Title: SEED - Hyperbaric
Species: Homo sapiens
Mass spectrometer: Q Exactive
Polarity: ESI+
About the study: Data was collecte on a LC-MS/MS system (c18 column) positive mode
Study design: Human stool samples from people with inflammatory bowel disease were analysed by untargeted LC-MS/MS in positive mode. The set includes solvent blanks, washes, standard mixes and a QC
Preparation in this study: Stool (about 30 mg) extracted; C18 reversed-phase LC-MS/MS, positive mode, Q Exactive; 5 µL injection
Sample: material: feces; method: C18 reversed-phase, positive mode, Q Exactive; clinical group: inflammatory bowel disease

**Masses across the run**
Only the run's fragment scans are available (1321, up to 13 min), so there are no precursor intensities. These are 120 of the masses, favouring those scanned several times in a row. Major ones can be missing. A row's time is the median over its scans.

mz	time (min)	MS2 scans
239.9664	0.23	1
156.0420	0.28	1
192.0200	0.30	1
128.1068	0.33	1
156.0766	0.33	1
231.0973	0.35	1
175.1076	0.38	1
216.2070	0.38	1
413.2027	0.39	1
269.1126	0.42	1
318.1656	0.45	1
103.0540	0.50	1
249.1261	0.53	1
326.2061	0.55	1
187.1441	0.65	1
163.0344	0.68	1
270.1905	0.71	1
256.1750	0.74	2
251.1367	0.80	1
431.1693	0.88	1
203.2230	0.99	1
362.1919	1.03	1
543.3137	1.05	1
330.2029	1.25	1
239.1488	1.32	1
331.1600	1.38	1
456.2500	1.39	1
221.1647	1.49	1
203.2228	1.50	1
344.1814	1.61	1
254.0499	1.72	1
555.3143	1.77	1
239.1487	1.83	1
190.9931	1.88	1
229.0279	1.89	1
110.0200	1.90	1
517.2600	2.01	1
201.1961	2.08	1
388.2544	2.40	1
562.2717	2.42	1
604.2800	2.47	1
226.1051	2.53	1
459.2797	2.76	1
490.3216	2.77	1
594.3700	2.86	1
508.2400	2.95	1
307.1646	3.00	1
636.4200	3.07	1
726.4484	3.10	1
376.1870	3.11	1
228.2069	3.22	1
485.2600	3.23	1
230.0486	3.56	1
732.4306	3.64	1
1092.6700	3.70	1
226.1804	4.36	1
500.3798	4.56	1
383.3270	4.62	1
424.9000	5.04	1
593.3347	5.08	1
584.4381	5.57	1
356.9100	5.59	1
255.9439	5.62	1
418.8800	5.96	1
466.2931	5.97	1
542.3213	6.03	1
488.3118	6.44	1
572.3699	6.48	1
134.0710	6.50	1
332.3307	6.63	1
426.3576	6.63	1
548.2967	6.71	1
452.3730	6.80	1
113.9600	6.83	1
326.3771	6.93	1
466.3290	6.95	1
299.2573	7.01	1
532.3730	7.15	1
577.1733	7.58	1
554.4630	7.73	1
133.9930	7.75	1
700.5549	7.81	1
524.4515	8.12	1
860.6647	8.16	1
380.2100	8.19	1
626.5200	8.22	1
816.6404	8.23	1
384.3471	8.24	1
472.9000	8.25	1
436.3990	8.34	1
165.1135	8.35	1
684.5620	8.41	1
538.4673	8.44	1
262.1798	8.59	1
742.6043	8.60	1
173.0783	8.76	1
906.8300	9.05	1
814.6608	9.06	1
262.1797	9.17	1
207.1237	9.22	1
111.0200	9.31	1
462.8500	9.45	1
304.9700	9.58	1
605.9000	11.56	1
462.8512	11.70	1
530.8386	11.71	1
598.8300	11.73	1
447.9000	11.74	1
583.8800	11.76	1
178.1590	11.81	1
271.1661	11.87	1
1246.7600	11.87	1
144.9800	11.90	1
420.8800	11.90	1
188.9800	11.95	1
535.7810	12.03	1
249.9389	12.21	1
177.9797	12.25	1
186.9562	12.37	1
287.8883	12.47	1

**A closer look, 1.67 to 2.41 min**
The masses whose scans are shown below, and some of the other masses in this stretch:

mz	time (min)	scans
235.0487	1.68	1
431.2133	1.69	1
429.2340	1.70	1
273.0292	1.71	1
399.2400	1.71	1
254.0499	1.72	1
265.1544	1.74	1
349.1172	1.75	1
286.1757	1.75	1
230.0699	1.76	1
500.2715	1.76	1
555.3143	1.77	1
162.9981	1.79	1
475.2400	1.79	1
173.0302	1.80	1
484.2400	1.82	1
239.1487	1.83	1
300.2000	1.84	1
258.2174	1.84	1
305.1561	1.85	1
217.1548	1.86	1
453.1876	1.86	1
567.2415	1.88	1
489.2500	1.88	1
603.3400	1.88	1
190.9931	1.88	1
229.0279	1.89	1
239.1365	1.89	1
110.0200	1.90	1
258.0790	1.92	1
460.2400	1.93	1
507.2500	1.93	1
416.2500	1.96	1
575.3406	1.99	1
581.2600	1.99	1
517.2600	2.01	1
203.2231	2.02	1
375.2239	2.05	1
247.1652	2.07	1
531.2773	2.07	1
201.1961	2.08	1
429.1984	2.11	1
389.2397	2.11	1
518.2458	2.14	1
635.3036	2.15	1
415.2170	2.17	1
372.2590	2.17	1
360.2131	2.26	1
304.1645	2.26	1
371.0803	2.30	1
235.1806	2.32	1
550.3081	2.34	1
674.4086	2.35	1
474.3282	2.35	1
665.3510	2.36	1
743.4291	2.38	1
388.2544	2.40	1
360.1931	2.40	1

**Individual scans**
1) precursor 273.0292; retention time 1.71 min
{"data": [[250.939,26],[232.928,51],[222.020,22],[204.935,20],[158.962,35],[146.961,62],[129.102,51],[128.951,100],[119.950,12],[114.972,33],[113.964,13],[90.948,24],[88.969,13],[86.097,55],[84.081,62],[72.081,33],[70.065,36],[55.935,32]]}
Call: Small ions: 72.081 C4H10N+, 70.065 C4H8N+. Possible markers: 70.065 (proline immonium).

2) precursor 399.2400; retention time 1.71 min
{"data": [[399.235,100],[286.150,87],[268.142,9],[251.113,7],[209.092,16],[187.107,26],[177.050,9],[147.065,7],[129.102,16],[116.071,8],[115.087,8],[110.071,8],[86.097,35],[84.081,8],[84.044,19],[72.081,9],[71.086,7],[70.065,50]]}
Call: Small ions: 129.102 C6H13N2O+, 86.097 C5H12N+, 84.044 C4H6NO+, 72.081 C4H10N+, 70.065 C4H8N+. Possible markers: 86.097 (leucine or isoleucine immonium), 84.044 (glutamate or glutamine fragment), 70.065 (proline immonium).

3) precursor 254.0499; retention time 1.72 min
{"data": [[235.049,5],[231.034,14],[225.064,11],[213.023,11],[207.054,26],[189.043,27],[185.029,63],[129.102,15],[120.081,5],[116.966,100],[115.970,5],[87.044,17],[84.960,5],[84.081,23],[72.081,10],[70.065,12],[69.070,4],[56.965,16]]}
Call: Small ions: 120.081 C8H10N+, 87.044 C4H7O2+, 84.081 C5H10N+, 70.065 C4H8N+. Possible markers: 84.081 (lysine or pipecolate immonium).

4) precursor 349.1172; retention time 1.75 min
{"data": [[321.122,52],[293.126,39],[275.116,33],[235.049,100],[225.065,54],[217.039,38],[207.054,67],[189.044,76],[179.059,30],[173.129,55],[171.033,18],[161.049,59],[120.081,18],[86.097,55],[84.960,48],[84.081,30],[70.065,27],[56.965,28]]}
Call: Likely calcium adduct ion: CaC13H25O8+.

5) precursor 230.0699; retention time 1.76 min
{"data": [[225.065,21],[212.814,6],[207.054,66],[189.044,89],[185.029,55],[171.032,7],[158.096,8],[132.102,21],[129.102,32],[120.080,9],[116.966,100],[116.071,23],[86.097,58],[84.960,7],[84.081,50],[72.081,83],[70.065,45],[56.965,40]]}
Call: Small ions: 129.102 C6H13N2O+, 86.097 C5H12N+, 84.081 C5H10N+, 72.081 C4H10N+, 70.065 C4H8N+. Possible markers: 86.097 (leucine or isoleucine immonium), 84.081 (lysine or pipecolate immonium), 70.065 (proline immonium).

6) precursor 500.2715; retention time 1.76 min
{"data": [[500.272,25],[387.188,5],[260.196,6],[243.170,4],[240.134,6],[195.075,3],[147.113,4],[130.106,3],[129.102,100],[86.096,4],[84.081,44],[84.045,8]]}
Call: Peaks explained: 387.188 C16H27N4O7+, 260.196 C12H26N3O3+, 240.134 C11H18N3O3+, 129.102 C6H13N2O+, 84.081 C5H10N+, 84.045 C4H6NO+. Tentative composition C22H38N5O8+.

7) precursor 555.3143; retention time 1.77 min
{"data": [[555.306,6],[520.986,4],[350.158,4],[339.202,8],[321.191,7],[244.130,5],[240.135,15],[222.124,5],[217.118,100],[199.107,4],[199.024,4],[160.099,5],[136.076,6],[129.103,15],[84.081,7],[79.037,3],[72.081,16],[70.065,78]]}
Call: Likely formula C25H42N6O8 ([M+H]+, ion C25H43N6O8+). A better scan would help confirm this.

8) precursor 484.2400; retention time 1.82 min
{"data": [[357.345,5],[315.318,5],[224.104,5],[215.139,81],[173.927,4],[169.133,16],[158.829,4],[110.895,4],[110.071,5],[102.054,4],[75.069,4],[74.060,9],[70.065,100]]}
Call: Tentative composition C21H34N5O8+. This ion alone may not settle the call.

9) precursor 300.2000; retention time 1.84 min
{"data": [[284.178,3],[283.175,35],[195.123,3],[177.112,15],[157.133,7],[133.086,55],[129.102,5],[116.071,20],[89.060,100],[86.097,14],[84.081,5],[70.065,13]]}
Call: Mass differences fit NH3 to 283.175. [M+NH4]+ of C12H26O7, probably Hexaethylene glycol, OCCOCCOCCOCCOCCOCCO.
Chance of each structure for C12H26O7 [M+NH4]+:
83% Hexaethylene glycol, OCCOCCOCCOCCOCCOCCO
17% something else

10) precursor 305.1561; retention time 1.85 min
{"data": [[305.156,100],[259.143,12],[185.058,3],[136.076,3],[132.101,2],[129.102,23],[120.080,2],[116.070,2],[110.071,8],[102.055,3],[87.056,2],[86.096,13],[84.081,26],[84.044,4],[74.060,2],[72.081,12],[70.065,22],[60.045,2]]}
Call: Elutes with scan 9, and together they fit one molecule, C12H26O7, as [M+NH4]+ there and [M+Na]+ here. Going by this scan only: Small ions: 110.071 C5H8N3+, 86.096 C5H12N+, 84.081 C5H10N+, 72.081 C4H10N+, 70.065 C4H8N+. Possible markers: 110.071 (histidine immonium), 86.096 (leucine or isoleucine immonium), 84.081 (lysine or pipecolate immonium). Ranked ion formulas (unconfirmed): C10H21N6O5+, score 0.28.

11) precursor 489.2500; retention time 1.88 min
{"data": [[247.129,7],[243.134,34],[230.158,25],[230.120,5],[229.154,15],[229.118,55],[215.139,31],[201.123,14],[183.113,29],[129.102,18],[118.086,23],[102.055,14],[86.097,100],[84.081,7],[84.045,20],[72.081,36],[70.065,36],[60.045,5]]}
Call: Small ions: 118.086 C5H12NO2+, 86.097 C5H12N+, 84.045 C4H6NO+, 72.081 C4H10N+, 70.065 C4H8N+. Possible markers: 86.097 (leucine or isoleucine immonium), 84.045 (glutamate or glutamine fragment), 70.065 (proline immonium).

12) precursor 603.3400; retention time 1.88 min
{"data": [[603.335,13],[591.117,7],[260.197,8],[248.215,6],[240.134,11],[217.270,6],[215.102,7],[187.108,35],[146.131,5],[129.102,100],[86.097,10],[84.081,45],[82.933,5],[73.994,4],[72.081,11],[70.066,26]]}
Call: Small ions: 129.102 C6H13N2O+, 86.097 C5H12N+, 84.081 C5H10N+, 72.081 C4H10N+, 70.066 C4H8N+. Possible markers: 84.081 (lysine or pipecolate immonium), 70.066 (proline immonium).

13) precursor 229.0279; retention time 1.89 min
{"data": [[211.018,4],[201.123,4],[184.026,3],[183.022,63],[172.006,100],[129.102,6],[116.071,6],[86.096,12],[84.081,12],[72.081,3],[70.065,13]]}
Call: Mass differences fit CH2O2 to 183.022. Likely formula C8H8N2O4S ([M+H]+, ion C8H9N2O4S+).
Chance of each structure for C8H8N2O4S [M+H]+:
20% CC(=O)c1nc(C(=O)NCC(=O)O)cs1 (in silico)
80% something else

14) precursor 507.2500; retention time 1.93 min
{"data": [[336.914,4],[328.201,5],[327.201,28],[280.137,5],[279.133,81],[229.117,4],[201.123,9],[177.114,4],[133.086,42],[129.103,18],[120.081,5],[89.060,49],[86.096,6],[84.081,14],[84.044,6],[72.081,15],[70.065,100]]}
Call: Small ions: 133.086 C6H13O3+, 129.103 C6H13N2O+, 89.060 C4H9O2+, 72.081 C4H10N+, 70.065 C4H8N+. Possible markers: 133.086 (polyethylene glycol unit), 89.060 (polyethylene glycol unit), 70.065 (proline immonium).

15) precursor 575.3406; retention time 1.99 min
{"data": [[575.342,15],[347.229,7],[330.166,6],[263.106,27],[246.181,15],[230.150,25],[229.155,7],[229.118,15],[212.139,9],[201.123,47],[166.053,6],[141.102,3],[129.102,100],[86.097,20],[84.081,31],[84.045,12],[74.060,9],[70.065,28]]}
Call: Small ions: 129.102 C6H13N2O+, 86.097 C5H12N+, 84.081 C5H10N+, 84.045 C4H6NO+, 70.065 C4H8N+. Possible markers: 86.097 (leucine or isoleucine immonium), 84.081 (lysine or pipecolate immonium), 70.065 (proline immonium). Ranked ion formulas (unconfirmed): C25H47N6O9+, score 0.16.

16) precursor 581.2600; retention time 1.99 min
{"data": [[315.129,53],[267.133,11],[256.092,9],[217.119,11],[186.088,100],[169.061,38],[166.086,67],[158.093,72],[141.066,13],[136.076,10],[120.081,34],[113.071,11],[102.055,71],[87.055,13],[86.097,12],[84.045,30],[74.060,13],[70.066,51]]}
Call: Small ions: 169.061 C7H9N2O3+, 158.093 C6H12N3O2+, 120.081 C8H10N+, 102.055 C4H8NO2+, 70.066 C4H8N+. Possible markers: 120.081 (phenylalanine immonium), 70.066 (proline immonium). Ranked ion formulas (unconfirmed): C30H37N4O8+, score 0.14.

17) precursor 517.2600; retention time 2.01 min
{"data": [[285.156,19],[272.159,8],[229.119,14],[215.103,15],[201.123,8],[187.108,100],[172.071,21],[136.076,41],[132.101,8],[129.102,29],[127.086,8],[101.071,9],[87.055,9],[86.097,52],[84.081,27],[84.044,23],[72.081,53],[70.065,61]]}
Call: Small ions: 136.076 C8H10NO+, 129.102 C6H13N2O+, 86.097 C5H12N+, 72.081 C4H10N+, 70.065 C4H8N+. Possible markers: 136.076 (tyrosine immonium), 86.097 (leucine or isoleucine immonium), 70.065 (proline immonium).

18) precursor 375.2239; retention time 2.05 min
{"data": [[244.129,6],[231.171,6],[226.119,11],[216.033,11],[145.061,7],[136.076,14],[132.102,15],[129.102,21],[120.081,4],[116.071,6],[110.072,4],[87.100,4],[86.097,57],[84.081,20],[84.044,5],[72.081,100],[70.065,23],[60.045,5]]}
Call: Likely formula C16H30N4O6 ([M+H]+, ion C16H31N4O6+).

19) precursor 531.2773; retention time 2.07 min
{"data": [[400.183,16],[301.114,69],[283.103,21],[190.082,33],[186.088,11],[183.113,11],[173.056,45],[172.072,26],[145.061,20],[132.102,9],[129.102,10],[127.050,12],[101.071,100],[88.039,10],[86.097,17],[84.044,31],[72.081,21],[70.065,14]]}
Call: Small ions: 173.056 C6H9N2O4+, 172.072 C6H10N3O3+, 101.071 C4H9N2O+, 84.044 C4H6NO+, 72.081 C4H10N+. Possible markers: 84.044 (glutamate or glutamine fragment).

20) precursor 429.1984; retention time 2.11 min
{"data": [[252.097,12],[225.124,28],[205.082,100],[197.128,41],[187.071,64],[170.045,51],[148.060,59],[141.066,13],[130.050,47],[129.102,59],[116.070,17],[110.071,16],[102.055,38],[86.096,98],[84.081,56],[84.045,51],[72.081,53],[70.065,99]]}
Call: Small ions: 148.060 C5H10NO4+, 129.102 C6H13N2O+, 86.096 C5H12N+, 84.081 C5H10N+, 70.065 C4H8N+. Possible markers: 86.096 (leucine or isoleucine immonium), 84.081 (lysine or pipecolate immonium), 70.065 (proline immonium). Ranked ion formulas (unconfirmed): C18H29N4O8+, score 0.14.

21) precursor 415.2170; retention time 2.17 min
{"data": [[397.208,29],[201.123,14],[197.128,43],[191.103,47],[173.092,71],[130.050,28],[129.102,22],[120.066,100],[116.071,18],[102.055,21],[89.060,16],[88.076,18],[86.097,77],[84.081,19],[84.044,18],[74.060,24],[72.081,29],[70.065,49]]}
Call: Likely formula C18H30N4O7 ([M+H]+, ion C18H31N4O7+).

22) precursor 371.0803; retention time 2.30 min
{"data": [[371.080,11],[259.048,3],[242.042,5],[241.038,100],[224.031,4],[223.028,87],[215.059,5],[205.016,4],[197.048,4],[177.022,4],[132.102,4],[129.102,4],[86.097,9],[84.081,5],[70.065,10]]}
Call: Likely metal adduct ion.

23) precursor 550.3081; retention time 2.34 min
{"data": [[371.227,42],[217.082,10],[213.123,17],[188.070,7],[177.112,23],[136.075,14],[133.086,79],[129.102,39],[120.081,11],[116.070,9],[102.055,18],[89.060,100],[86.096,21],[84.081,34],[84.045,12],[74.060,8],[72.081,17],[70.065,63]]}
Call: Tentative composition C22H48NO14+. A better scan would help confirm this.

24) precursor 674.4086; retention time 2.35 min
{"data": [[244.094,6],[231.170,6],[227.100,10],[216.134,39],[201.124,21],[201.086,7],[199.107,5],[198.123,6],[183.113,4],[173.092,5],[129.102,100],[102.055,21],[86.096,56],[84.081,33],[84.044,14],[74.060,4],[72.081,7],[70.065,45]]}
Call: Small ions: 129.102 C6H13N2O+, 102.055 C4H8NO2+, 86.096 C5H12N+, 84.081 C5H10N+, 70.065 C4H8N+. Possible markers: 86.096 (leucine or isoleucine immonium), 84.081 (lysine or pipecolate immonium), 70.065 (proline immonium).

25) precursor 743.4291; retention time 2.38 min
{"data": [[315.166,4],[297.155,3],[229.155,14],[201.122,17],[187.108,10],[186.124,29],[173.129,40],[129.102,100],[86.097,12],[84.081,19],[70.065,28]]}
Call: Small ions: 173.129 C8H17N2O2+, 129.102 C6H13N2O+, 86.097 C5H12N+, 84.081 C5H10N+, 70.065 C4H8N+. Possible markers: 84.081 (lysine or pipecolate immonium), 70.065 (proline immonium).

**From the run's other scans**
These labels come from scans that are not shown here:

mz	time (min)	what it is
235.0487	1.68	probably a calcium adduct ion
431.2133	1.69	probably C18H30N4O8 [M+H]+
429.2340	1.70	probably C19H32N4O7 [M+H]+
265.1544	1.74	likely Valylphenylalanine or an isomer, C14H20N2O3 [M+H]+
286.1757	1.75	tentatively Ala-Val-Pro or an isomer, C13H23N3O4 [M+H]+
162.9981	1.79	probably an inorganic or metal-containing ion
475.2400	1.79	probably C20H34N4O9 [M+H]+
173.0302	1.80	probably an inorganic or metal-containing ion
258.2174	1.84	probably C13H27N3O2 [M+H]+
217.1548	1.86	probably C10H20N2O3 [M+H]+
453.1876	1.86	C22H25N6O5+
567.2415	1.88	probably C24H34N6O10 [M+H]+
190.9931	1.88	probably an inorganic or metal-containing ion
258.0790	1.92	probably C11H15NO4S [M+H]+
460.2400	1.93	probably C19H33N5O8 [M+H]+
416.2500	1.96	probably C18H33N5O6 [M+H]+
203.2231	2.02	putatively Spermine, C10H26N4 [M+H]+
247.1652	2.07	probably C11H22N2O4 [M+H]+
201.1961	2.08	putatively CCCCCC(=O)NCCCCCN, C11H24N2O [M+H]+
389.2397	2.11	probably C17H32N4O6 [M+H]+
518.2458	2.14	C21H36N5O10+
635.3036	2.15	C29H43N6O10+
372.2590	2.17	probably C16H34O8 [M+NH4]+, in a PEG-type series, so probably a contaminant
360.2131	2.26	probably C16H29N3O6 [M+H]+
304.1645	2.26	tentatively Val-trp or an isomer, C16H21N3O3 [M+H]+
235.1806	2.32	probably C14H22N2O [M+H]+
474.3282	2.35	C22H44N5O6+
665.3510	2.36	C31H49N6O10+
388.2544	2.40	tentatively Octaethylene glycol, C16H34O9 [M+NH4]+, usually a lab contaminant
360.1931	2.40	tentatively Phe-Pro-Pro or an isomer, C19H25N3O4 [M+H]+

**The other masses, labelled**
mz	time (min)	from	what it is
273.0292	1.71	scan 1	unlabelled
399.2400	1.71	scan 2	unlabelled
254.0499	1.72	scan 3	unlabelled
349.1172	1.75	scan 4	probably a calcium adduct ion
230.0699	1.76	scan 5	unlabelled
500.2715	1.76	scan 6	tentatively C22H38N5O8+
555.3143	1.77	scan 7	probably C25H42N6O8 [M+H]+
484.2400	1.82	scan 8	tentatively C21H34N5O8+
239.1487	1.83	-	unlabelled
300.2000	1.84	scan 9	likely Hexaethylene glycol, C12H26O7 [M+NH4]+, usually a lab contaminant
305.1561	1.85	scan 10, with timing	probably [M+Na]+ of the molecule that gives 300.2000 (likely Hexaethylene glycol), usually a lab contaminant
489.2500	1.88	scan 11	unlabelled
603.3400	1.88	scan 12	unlabelled
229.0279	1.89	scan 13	probably C8H8N2O4S [M+H]+
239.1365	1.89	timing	probably [M+Na]+ of the molecule that gives 217.1548 (C10H20N2O3)
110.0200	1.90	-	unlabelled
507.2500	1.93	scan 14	unlabelled
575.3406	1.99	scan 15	unlabelled
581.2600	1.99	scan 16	unlabelled
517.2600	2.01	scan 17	unlabelled
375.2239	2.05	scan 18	probably C16H30N4O6 [M+H]+
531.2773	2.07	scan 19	unlabelled
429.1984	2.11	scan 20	unlabelled
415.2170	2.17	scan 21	probably C18H30N4O7 [M+H]+
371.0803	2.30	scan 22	probably a metal adduct ion
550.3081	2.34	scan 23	tentatively C22H48NO14+
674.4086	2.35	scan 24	unlabelled
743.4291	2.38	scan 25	unlabelled

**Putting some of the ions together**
- At 1.84 min, 2 masses probably come from one molecule, likely Hexaethylene glycol (C12H26O7), usually a lab contaminant: 300.2000 [M+NH4]+ and 305.1561 [M+Na]+.
- At 1.86 min, 2 masses probably come from one molecule, C10H20N2O3: 217.1548 [M+H]+ and 239.1365 [M+Na]+.